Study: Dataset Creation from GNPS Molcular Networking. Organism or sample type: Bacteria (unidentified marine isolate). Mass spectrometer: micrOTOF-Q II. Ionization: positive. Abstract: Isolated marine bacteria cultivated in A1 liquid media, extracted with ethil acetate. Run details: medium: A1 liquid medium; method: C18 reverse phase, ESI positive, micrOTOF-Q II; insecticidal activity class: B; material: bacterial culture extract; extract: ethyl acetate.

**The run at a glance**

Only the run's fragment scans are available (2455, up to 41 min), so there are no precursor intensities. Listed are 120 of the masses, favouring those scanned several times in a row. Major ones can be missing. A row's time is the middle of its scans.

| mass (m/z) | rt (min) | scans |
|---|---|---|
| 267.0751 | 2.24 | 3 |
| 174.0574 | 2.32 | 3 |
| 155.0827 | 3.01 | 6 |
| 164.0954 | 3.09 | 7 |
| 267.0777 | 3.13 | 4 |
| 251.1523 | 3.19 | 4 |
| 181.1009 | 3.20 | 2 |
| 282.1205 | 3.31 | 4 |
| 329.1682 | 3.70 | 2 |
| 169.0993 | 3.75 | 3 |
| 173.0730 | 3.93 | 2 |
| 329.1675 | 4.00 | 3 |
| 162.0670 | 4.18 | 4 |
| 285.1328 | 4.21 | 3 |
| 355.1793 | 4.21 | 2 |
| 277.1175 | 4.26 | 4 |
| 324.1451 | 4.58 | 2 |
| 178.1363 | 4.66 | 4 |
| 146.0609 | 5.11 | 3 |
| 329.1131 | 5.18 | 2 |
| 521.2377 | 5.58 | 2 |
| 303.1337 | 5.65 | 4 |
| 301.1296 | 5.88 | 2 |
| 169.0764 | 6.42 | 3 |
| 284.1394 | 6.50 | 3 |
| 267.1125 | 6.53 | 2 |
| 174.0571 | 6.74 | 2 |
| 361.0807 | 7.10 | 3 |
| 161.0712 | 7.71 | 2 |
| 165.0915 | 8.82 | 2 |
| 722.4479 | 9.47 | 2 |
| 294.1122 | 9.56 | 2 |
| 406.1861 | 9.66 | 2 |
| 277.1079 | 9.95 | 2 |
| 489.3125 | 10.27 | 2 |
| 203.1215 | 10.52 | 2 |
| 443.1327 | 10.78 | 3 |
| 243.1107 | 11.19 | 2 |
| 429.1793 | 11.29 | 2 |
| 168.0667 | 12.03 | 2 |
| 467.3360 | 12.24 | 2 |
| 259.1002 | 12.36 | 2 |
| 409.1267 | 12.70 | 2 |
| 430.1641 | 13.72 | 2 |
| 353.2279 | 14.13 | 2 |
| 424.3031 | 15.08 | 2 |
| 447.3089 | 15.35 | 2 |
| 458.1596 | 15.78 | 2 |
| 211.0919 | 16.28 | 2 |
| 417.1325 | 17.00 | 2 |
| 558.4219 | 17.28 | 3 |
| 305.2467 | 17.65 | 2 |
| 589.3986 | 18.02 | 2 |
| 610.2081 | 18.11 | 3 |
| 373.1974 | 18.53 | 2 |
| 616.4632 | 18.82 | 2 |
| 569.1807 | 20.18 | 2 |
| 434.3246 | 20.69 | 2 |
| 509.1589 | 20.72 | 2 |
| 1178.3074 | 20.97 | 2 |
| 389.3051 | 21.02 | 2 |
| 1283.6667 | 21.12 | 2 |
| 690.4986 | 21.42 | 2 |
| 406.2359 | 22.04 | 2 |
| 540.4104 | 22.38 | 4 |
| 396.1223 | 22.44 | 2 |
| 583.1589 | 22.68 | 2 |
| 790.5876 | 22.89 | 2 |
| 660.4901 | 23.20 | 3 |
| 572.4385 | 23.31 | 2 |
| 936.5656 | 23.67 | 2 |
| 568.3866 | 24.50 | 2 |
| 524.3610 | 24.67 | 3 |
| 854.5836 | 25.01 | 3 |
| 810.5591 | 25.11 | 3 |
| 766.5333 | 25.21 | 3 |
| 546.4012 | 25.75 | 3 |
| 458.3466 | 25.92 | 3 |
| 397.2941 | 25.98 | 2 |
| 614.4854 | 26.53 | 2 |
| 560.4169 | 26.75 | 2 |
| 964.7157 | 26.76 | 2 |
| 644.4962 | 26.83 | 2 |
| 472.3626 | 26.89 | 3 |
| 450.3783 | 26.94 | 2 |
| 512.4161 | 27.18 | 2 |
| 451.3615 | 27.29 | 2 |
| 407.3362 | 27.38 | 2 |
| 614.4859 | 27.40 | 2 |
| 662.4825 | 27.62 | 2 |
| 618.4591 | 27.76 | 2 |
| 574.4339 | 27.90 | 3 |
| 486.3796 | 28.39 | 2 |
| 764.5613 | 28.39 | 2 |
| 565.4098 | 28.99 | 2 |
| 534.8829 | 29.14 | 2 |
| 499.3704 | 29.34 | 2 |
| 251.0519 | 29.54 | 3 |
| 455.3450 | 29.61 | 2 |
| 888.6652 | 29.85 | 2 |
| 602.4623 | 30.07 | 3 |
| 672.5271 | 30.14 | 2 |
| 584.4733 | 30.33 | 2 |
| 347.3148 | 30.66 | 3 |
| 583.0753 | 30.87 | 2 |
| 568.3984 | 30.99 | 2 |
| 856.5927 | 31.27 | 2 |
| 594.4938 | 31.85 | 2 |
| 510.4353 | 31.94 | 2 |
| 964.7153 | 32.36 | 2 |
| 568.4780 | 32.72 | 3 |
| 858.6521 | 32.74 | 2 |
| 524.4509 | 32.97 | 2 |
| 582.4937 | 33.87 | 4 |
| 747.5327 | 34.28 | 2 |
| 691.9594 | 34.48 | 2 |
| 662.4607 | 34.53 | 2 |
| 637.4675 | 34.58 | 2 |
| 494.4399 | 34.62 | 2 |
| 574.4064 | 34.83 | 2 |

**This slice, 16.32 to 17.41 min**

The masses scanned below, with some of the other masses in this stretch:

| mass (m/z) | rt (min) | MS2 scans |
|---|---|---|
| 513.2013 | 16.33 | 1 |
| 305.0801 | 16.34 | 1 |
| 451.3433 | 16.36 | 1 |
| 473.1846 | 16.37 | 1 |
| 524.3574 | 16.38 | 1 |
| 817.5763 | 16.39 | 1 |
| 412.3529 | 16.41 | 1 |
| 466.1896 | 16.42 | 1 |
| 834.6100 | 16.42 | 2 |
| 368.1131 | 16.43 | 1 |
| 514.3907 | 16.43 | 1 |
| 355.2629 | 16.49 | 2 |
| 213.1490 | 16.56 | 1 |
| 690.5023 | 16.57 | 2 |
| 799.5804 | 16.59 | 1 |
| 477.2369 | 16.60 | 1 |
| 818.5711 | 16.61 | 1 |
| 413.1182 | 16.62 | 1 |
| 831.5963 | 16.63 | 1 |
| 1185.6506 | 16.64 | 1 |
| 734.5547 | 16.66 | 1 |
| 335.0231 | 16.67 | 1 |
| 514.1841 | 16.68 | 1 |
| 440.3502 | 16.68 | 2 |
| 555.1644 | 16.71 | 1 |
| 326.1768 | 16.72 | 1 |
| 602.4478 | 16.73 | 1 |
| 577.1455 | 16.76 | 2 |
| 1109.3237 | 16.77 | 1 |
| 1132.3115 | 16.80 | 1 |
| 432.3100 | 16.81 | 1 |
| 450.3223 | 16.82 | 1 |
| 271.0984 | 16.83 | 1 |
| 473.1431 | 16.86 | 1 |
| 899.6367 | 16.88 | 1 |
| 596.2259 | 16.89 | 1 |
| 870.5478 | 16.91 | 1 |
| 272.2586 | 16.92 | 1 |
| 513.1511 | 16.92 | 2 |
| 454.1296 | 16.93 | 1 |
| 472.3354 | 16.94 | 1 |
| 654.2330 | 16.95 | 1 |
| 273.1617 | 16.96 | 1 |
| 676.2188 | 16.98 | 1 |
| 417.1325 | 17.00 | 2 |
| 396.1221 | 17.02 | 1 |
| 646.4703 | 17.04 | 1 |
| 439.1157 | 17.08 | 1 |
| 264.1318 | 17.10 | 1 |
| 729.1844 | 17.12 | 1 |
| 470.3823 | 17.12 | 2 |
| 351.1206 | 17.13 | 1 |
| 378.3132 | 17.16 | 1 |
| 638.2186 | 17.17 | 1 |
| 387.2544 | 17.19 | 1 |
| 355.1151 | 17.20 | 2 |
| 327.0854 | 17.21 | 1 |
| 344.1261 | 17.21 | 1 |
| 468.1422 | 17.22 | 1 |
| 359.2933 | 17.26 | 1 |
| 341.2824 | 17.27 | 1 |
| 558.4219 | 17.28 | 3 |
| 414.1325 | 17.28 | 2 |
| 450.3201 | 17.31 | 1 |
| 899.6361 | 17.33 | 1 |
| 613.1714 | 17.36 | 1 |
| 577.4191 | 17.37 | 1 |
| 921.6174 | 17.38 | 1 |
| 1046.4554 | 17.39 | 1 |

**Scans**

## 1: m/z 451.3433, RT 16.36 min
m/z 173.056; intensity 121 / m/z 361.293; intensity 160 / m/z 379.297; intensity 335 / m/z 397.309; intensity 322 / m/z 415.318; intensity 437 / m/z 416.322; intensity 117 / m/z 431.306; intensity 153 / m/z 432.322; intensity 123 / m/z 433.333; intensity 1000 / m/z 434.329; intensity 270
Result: Ion formula probably C27H47O5+.
Peak assignments: m/z 361.293 C20H41O5+ (C7H6 lost) | m/z 379.297 C27H39O+ | m/z 397.309 C27H41O2+ (3 H2O lost) | m/z 415.318 C27H43O3+ (2 H2O lost) | m/z 433.333 C27H45O4+ (H2O lost)

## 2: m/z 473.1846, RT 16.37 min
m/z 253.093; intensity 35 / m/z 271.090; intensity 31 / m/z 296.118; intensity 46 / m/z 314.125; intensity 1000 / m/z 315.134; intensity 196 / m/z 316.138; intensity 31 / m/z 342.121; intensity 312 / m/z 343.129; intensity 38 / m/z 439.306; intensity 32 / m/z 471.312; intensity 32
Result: C26H25N4O5+; most likely C26H24N4O5 as [M+H]+. No structure assigned.
Peak assignments: m/z 296.118 C20H14N3+ | m/z 314.125 C20H16N3O+ | m/z 342.121 C21H16N3O2+

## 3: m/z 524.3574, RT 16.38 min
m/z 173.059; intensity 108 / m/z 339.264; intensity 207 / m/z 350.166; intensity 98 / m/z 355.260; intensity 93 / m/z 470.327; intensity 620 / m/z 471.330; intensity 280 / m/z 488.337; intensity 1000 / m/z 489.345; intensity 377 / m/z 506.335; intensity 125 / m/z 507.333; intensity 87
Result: Ion formula probably C29H50NO7+.
Peak assignments: m/z 173.059 C11H9O2+ | m/z 470.327 C29H44NO4+ (3 H2O lost) | m/z 488.337 C29H46NO5+ (2 H2O lost) | m/z 507.333 C29H47O7+ (NH3 lost)

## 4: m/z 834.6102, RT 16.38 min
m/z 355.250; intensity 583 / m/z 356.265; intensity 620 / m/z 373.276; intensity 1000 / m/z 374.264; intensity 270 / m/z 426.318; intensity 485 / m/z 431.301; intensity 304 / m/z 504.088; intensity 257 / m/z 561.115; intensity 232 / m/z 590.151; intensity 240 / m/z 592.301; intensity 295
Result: Composition C48H84NO10+; not identified further. This scan alone may not settle the call.
Peak assignments: m/z 426.318 C24H44NO5+ | m/z 431.301 C23H43O7+

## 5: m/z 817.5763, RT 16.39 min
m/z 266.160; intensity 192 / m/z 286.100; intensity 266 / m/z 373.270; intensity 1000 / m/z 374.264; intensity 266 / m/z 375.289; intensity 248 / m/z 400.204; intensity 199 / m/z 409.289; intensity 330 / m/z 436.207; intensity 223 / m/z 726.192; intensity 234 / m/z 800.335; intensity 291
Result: Ion formula probably C48H81O10+. This scan alone may not settle the call.

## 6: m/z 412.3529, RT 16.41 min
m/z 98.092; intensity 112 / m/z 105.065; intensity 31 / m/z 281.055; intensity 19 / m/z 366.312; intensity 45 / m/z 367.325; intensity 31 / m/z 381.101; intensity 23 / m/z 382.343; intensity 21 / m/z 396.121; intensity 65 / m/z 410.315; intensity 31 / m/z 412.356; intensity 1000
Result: Precursor loses CH2O to 382.343, C2H6O to 366.312. Formula: undetermined. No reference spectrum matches.

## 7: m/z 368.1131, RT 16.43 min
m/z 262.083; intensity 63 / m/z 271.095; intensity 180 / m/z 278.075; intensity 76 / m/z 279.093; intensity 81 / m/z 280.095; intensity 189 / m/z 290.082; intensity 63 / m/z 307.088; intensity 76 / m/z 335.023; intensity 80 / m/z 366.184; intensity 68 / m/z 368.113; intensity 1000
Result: Ion formula probably C20H18NO6+.

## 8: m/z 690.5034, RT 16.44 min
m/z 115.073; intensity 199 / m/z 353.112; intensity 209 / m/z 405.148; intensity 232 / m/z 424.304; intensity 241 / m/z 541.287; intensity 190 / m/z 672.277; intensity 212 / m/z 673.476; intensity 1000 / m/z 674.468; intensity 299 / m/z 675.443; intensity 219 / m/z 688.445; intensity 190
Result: Precursor loses NH3 to 673.476. Tentative formulas, best first: C37H73NO8P+, score 0.33; C46H64N3O2+, score 0.09. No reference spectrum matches.

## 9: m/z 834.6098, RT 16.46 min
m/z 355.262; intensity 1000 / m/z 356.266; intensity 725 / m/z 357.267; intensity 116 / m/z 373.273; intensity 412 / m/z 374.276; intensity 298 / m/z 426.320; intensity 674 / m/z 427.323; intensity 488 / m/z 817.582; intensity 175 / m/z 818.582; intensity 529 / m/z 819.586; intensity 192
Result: Composition C48H84NO10+; not identified further. Class: Steroids and steroid derivatives.
Peak assignments: m/z 355.262 C24H35O2+ | m/z 373.273 C24H37O3+ | m/z 426.320 C24H44NO5+ | m/z 817.582 C48H81O10+ (NH3 lost) | m/z 818.582 C47H80NO10+ (CH4 lost)

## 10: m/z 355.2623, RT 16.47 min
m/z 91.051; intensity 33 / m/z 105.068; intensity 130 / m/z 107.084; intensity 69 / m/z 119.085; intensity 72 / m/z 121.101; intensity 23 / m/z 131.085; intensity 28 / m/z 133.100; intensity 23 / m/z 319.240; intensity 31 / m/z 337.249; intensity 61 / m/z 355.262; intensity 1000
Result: Ion formula probably C24H35O2+.
Peak assignments: m/z 105.068 C8H9+ | m/z 107.084 C8H11+ | m/z 119.085 C9H11+ | m/z 121.101 C9H13+ | m/z 131.085 C10H11+ | m/z 133.100 C10H13+ | m/z 319.240 C24H31+ (2 H2O lost) | m/z 337.249 C24H33O+ (H2O lost) | m/z 355.262 C24H35O2+ precursor

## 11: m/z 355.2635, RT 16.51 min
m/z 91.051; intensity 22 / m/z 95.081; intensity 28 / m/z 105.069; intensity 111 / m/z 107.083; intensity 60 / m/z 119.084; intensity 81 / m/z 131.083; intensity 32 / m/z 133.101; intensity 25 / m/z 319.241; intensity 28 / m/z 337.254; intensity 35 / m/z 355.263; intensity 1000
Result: Ion formula probably C24H35O2+.
Peak assignments: m/z 105.069 C8H9+ | m/z 119.084 C9H11+ | m/z 133.101 C10H13+ | m/z 319.241 C24H31+ (2 H2O lost) | m/z 337.254 C24H33O+ (H2O lost) | m/z 355.263 C24H35O2+ precursor

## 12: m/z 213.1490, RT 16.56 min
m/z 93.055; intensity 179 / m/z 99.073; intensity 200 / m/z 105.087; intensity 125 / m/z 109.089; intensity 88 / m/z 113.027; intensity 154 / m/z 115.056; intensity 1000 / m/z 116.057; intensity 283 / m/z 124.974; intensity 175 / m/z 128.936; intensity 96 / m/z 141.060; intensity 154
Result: Ion formula probably C12H21O3+. Another ion of the same compound would help confirm this. Much of the strong signal is not assigned to this ion.

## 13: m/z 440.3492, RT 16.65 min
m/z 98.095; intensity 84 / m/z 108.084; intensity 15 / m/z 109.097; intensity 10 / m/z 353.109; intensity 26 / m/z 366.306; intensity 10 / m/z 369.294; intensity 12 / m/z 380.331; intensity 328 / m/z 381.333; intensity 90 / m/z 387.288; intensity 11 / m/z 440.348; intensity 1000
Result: C29H46NO2+; most likely C29H45NO2 as [M+H]+. No structure assigned.
Structure candidates for C29H45NO2 [M+H]+, most likely first: 0.10 CC(=O)OC1CCC2(C)C(=CCC3C2CCC2(C)C3CC3C2C(C)C2CCC(C)CN23)C1 | 0.03 CC(=O)OC1CC2C3CC=C4CC=CCC4(C)C3CCC2(C)C1C(C)C1CCC(C)CN1 (in silico) | 0.87 not listed
Peak assignments: m/z 98.095 C6H12N+ | m/z 380.331 C27H42N+ (C2H4O2 lost) | m/z 440.348 C29H46NO2+ precursor

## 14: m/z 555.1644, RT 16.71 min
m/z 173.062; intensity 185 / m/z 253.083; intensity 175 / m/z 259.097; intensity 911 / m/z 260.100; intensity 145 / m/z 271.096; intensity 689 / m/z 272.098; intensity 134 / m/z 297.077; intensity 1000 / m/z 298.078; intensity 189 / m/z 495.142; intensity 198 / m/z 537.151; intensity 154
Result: Precursor loses H2O to 537.151, C2H4O2 to 495.142. Tentative formulas, best first: C24H31N2O11S+, score 0.34. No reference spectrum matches.

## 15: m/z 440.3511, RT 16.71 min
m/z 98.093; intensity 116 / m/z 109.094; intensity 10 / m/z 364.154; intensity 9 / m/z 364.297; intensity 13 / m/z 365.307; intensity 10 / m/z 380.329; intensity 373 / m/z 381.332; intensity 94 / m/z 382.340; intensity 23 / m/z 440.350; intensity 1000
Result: C29H46NO2+; most likely C29H45NO2 as [M+H]+. No structure assigned.
Structure candidates for C29H45NO2 [M+H]+, most likely first: 0.10 CC(=O)OC1CCC2(C)C(=CCC3C2CCC2(C)C3CC3C2C(C)C2CCC(C)CN23)C1 | 0.03 CC(=O)OC1CC2C3CC=C4CC=CCC4(C)C3CCC2(C)C1C(C)C1CCC(C)CN1 (in silico) | 0.87 not listed
Peak assignments: m/z 380.329 C27H42N+ (C2H4O2 lost) | m/z 440.350 C29H46NO2+ precursor

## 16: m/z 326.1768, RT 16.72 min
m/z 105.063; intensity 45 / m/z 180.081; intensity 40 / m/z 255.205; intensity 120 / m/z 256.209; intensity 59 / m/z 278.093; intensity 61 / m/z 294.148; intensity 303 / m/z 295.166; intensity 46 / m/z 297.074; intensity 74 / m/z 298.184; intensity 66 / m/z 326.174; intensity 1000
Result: Tentatively COC1CCC(C(=O)c2ccc3nc4c(cc3c2)CCCO4)CC1 (C20H23NO3, [M+H]+).

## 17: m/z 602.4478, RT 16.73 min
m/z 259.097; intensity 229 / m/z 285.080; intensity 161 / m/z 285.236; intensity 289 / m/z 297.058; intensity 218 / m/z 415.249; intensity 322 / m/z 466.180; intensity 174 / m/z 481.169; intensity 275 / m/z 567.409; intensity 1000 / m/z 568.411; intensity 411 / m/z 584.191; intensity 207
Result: Precursor loses H2O + NH3 to 567.409. Formula: undetermined. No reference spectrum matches.

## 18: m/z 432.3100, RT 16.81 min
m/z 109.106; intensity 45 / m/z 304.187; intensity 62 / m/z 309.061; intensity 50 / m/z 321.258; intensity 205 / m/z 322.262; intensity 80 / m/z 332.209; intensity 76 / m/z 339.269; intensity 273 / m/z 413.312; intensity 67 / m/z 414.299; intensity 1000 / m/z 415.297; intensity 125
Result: Composition C26H42NO4+; not identified further.
Peak assignments: m/z 304.187 C18H26NO3+ | m/z 321.258 C24H33+ | m/z 339.269 C24H35O+ (C2H7NO3 lost) | m/z 414.299 C26H40NO3+ (H2O lost)

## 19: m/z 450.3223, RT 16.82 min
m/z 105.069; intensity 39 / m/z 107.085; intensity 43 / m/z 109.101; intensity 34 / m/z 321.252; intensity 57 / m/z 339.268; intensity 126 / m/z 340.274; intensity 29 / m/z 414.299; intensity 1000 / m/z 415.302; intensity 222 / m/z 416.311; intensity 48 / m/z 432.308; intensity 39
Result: [M+H]+ of C26H43NO5: Glycoursodeoxycholic acid, CC(CCC(=O)NCC(=O)O)C1CCC2C3C(O)CC4CC(O)CCC4(C)C3CCC12C, or an isomer much like it.
Peak assignments: m/z 107.085 C8H11+ | m/z 339.268 C24H35O+ | m/z 414.299 C26H40NO3+ (2 H2O lost)

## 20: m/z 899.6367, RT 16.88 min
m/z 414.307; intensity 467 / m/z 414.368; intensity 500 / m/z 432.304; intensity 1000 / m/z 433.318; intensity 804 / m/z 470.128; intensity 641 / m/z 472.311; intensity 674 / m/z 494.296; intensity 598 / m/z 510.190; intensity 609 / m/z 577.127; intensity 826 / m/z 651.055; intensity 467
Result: Elutes with scan 19, and the two masses fit one molecule, C26H43NO5, as [M+H]+ there and [2M+H]+ here. That would make the ion C52H87N2O10+.
Peak assignments: m/z 472.311 C21H46NO10+ | m/z 494.296 C23H44NO10+

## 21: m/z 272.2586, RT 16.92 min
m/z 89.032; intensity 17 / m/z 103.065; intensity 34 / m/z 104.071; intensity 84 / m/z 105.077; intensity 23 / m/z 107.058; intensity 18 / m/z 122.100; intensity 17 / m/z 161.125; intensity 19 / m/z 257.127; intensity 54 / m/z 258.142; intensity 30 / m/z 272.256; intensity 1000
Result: Composition C16H34NO2+; not identified further.

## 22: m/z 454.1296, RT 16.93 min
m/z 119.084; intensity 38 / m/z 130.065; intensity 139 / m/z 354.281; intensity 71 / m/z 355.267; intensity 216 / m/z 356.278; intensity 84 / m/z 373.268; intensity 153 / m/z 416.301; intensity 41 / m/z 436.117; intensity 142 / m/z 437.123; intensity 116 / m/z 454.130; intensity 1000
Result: Precursor loses H2O to 436.117. Fragments with one fitting formula: 130.065 C9H8N+. Possible markers: 130.065 (indole methylene). Formula: undetermined. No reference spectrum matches.

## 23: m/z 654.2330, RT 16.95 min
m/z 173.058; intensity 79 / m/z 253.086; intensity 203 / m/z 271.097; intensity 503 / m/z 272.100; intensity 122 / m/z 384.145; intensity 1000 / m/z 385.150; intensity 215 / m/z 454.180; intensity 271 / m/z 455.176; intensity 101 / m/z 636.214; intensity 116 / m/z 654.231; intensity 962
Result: Tentative formulas, best first: C37H36NO10+, score 0.15. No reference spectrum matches.

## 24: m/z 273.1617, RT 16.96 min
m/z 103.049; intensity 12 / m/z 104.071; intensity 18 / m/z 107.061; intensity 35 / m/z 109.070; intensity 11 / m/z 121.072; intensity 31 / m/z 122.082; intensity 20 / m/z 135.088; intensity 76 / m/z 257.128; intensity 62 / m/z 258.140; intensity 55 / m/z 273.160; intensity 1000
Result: Fragments with one fitting formula: 104.071 C4H10NO2+. Formula: undetermined. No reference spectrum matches.

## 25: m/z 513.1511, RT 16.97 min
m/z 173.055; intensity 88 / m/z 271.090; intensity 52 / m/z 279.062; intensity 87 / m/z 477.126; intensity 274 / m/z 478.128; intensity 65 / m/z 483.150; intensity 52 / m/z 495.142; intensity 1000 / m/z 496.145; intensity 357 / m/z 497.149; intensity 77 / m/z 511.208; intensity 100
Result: Precursor loses H2O to 495.142, 2 H2O to 477.126. Tentative formulas, best first: C25H25N2O10+, score 0.30. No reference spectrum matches.

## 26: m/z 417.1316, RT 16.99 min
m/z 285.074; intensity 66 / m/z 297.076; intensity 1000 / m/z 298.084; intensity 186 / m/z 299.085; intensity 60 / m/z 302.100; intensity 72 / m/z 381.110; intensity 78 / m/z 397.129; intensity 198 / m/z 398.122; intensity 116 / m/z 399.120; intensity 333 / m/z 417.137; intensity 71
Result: Ion formula probably C25H21O6+.
Peak assignments: m/z 285.074 C16H13O5+ | m/z 297.076 C17H13O5+ | m/z 381.110 C25H17O4+ (2 H2O lost) | m/z 399.120 C25H19O5+ (H2O lost)

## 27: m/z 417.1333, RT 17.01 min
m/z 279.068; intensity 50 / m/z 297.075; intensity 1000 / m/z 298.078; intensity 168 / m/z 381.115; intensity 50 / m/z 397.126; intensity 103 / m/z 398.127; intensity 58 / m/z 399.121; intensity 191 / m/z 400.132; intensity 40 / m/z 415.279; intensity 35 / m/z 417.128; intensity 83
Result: Precursor loses H2O to 399.121, HF to 397.126. Formula: undetermined. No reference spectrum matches.

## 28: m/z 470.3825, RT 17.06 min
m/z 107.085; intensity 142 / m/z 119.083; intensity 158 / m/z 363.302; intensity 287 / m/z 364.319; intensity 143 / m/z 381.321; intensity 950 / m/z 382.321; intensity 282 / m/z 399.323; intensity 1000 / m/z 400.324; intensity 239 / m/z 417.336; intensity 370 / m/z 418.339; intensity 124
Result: Ion formula probably C27H52NO5+.
Peak assignments: m/z 107.085 C8H11+ | m/z 119.083 C9H11+ | m/z 364.319 C23H42NO2+ | m/z 399.323 C27H43O2+ | m/z 417.336 C27H45O3+ (2 H2O + NH3 lost)

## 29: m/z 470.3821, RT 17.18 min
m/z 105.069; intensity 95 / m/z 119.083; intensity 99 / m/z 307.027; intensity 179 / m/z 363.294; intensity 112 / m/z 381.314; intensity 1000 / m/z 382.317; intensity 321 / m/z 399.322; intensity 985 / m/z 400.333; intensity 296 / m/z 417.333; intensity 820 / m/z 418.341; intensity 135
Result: Tentatively 5beta-Bufol, CC(CCCC(C)(O)CO)C1CCC2C3C(O)CC4CC(O)CCC4(C)C3CC(O)C12C or a related isomer (C27H48O5, [M+NH4]+). Class: Steroids and steroid derivatives.
Structure candidates for C27H48O5 [M+NH4]+, most likely first: 0.14 5beta-Bufol, CC(CCCC(C)(O)CO)C1CCC2C3C(O)CC4CC(O)CCC4(C)C3CC(O)C12C | 0.06 5alpha-cholestan-3beta,6alpha,8beta,15alpha,24S-triol, CC(C)C(O)CCC(C)C1CC(O)C2C1(C)CCC1C3(C)CCC(O)CC3C(O)CC12O | 0.06 5b-Cholestane-3a,7a,12a,24,25-pentol, CC(CCC(O)C(C)(C)O)C1CCC2C3C(O)CC4CC(O)CCC4(C)C3CC(O)C12C | 0.04 5b-Cholestane-3a,7a,12a,23R,25-pentol, CC(CC(O)CC(C)(C)O)C1CCC2C3C(O)CC4CC(O)CCC4(C)C3CC(O)C12C | 0.04 CC(C)C(O)CCC(C)C1CC(O)C2C3C(O)C(O)C4CC(O)CCC4(C)C3CCC12C | 0.66 not listed
Peak assignments: m/z 105.069 C8H9+ | m/z 119.083 C9H11+ | m/z 381.314 C27H41O+ | m/z 399.322 C27H43O2+ | m/z 417.333 C27H45O3+ (2 H2O + NH3 lost)

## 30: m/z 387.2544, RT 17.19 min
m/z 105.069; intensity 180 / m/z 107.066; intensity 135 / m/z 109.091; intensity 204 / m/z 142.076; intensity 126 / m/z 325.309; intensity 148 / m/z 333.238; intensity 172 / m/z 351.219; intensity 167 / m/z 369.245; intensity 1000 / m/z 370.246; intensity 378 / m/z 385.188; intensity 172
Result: Ion formula probably C24H35O4+. This spectrum alone may not be enough to confirm it.

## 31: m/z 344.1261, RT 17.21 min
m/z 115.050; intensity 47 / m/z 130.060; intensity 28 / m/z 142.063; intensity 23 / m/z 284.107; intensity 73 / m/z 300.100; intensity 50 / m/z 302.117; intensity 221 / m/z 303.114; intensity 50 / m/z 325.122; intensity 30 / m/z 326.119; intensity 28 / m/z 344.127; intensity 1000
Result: Tentative formulas, best first: C14H22N3O5S+, score 0.16. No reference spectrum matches.

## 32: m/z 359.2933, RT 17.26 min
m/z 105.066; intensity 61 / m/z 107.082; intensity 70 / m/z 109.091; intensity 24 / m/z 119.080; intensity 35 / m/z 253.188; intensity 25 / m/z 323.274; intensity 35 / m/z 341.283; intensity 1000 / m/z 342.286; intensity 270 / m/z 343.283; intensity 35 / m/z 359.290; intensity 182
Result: Precursor loses H2O to 341.283. Tentative formulas, best first: C24H39O2+, score 0.78. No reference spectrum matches.

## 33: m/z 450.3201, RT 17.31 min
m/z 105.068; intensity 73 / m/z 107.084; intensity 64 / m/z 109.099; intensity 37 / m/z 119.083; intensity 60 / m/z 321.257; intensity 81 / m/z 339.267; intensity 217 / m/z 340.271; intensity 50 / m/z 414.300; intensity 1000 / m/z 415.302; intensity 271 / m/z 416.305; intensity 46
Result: Composition C26H44NO5+; not identified further. Class: Steroids and steroid derivatives.
Peak assignments: m/z 105.068 C8H9+ | m/z 107.084 C8H11+ | m/z 119.083 C9H11+ | m/z 321.257 C24H33+ | m/z 339.267 C24H35O+ | m/z 414.300 C26H40NO3+ (2 H2O lost)

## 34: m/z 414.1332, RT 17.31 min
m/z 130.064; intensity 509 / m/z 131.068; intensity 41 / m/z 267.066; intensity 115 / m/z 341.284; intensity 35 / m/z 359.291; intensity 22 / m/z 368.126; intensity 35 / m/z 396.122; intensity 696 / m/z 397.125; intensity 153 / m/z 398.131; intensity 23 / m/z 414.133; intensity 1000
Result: Ion formula probably C25H20NO5+.
Peak assignments: m/z 130.064 C9H8N+ | m/z 267.066 C16H11O4+ | m/z 368.126 C24H18NO3+ (CH2O2 lost) | m/z 396.122 C25H18NO4+ (H2O lost) | m/z 414.133 C25H20NO5+ precursor

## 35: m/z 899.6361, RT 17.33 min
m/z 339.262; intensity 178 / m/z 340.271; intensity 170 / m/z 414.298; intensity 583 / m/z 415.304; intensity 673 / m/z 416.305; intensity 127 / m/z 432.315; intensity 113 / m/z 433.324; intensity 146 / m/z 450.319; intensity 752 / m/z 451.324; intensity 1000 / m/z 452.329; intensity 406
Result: Composition C52H87N2O10+; not identified further.
Peak assignments: m/z 339.262 C19H35N2O3+ | m/z 414.298 C26H40NO3+ | m/z 415.304 C23H43O6+ | m/z 433.324 C22H45N2O6+ | m/z 450.319 C26H44NO5+ | m/z 451.324 C23H47O8+

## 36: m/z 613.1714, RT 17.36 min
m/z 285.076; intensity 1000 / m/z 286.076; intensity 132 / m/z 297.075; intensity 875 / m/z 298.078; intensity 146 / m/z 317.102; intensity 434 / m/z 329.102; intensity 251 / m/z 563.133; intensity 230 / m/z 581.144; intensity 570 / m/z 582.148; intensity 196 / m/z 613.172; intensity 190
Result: Precursor loses CH4O to 581.144. Tentative formulas, best first: C34H29O11+, score 0.27. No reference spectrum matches.

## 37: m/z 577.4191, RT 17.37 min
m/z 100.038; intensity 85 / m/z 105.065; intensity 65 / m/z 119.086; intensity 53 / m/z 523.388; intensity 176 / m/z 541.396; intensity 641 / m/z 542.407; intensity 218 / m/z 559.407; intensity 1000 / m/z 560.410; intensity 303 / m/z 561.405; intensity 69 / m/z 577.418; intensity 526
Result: C33H57N2O6+; most likely C33H56N2O6 as [M+H]+. No structure assigned.
Peak assignments: m/z 100.038 C4H6NO2+ | m/z 105.065 C3H9N2O2+ | m/z 119.086 C9H11+ | m/z 523.388 C33H51N2O3+ (3 H2O lost) | m/z 541.396 C33H53N2O4+ (2 H2O lost) | m/z 559.407 C33H55N2O5+ (H2O lost) | m/z 577.418 C33H57N2O6+ precursor

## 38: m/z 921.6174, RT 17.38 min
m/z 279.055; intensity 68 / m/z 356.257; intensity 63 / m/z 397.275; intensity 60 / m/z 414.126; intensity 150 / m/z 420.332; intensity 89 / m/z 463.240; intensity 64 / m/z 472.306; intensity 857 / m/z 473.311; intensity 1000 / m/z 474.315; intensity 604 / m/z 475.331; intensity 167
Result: Composition C52H86N2NaO10+; not identified further. Another ion of the same compound would help confirm this.
Peak assignments: m/z 420.332 C22H46NO6+

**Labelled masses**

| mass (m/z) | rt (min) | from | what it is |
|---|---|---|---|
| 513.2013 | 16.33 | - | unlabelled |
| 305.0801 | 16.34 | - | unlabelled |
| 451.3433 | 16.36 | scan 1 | tentatively C27H47O5+ |
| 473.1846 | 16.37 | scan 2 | probably C26H24N4O5 [M+H]+ |
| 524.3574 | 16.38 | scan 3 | tentatively C29H50NO7+ |
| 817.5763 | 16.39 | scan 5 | tentatively C48H81O10+ |
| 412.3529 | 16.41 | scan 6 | unlabelled |
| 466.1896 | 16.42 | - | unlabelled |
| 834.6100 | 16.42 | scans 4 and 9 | probably C48H84NO10+ |
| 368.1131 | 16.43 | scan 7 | tentatively C20H18NO6+ |
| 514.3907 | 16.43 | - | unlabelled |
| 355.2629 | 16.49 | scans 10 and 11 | tentatively C24H35O2+ |
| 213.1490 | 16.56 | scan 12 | tentatively C12H21O3+ (the spectrum may be mixed) |
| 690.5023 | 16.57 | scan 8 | unlabelled |
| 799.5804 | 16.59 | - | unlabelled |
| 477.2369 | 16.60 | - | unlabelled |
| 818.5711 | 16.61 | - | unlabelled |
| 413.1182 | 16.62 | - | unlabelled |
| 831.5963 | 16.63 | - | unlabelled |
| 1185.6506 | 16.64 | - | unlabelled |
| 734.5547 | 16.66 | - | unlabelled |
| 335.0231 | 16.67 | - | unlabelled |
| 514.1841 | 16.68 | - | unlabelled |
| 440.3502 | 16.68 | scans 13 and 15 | probably C29H45NO2 [M+H]+ |
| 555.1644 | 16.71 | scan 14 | unlabelled |
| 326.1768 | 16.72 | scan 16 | tentatively COC1CCC(C(=O)c2ccc3nc4c(cc3c2)CCCO4)CC1, C20H23NO3 [M+H]+ |
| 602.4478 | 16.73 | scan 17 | unlabelled |
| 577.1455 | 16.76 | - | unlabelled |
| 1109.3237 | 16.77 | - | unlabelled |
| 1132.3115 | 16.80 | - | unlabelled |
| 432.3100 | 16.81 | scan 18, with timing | probably [M+H-H2O]+ of the molecule that gives 450.3223 (Glycoursodeoxycholic acid or an isomer) |
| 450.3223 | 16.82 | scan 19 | Glycoursodeoxycholic acid or an isomer, C26H43NO5 [M+H]+ |
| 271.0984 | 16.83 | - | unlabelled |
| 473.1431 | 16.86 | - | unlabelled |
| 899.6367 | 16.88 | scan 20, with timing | probably [2M+H]+ of the molecule that gives 450.3223 (Glycoursodeoxycholic acid or an isomer) |
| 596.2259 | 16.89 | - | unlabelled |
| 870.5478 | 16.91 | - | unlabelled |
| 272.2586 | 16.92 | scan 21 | probably C16H34NO2+ |
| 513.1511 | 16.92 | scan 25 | unlabelled |
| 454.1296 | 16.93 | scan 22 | unlabelled |
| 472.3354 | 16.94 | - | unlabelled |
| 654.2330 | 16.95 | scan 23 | unlabelled |
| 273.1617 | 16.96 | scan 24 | unlabelled |
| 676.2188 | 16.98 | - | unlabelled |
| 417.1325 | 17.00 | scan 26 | tentatively C25H21O6+ |
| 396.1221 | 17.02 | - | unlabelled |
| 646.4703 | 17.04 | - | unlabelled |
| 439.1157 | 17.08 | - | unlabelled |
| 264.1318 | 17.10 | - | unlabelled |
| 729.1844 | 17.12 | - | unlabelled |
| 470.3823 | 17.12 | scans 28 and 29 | tentatively 5beta-Bufol or an isomer, C27H48O5 [M+NH4]+ |
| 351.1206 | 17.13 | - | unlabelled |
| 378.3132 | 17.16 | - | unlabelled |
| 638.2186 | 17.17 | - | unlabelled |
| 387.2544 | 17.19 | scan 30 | tentatively C24H35O4+ |
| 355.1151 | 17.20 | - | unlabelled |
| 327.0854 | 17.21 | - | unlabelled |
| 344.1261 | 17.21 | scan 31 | unlabelled |
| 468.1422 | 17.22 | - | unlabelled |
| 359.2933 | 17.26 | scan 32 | unlabelled |
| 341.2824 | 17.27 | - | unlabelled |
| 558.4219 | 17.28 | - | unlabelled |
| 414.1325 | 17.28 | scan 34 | tentatively C25H20NO5+ |
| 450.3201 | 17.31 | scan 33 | C26H44NO5+ |
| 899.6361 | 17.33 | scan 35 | C52H87N2O10+ |
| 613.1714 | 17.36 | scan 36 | unlabelled |
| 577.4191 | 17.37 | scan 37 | probably C33H56N2O6 [M+H]+ |
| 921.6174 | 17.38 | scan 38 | probably C52H86N2NaO10+ |
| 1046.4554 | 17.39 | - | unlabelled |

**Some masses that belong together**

- At 16.82 min, 3 masses probably come from one molecule, Glycoursodeoxycholic acid or an isomer (C26H43NO5): 450.3223 [M+H]+, 432.3100 [M+H-H2O]+ and 899.6367 [2M+H]+.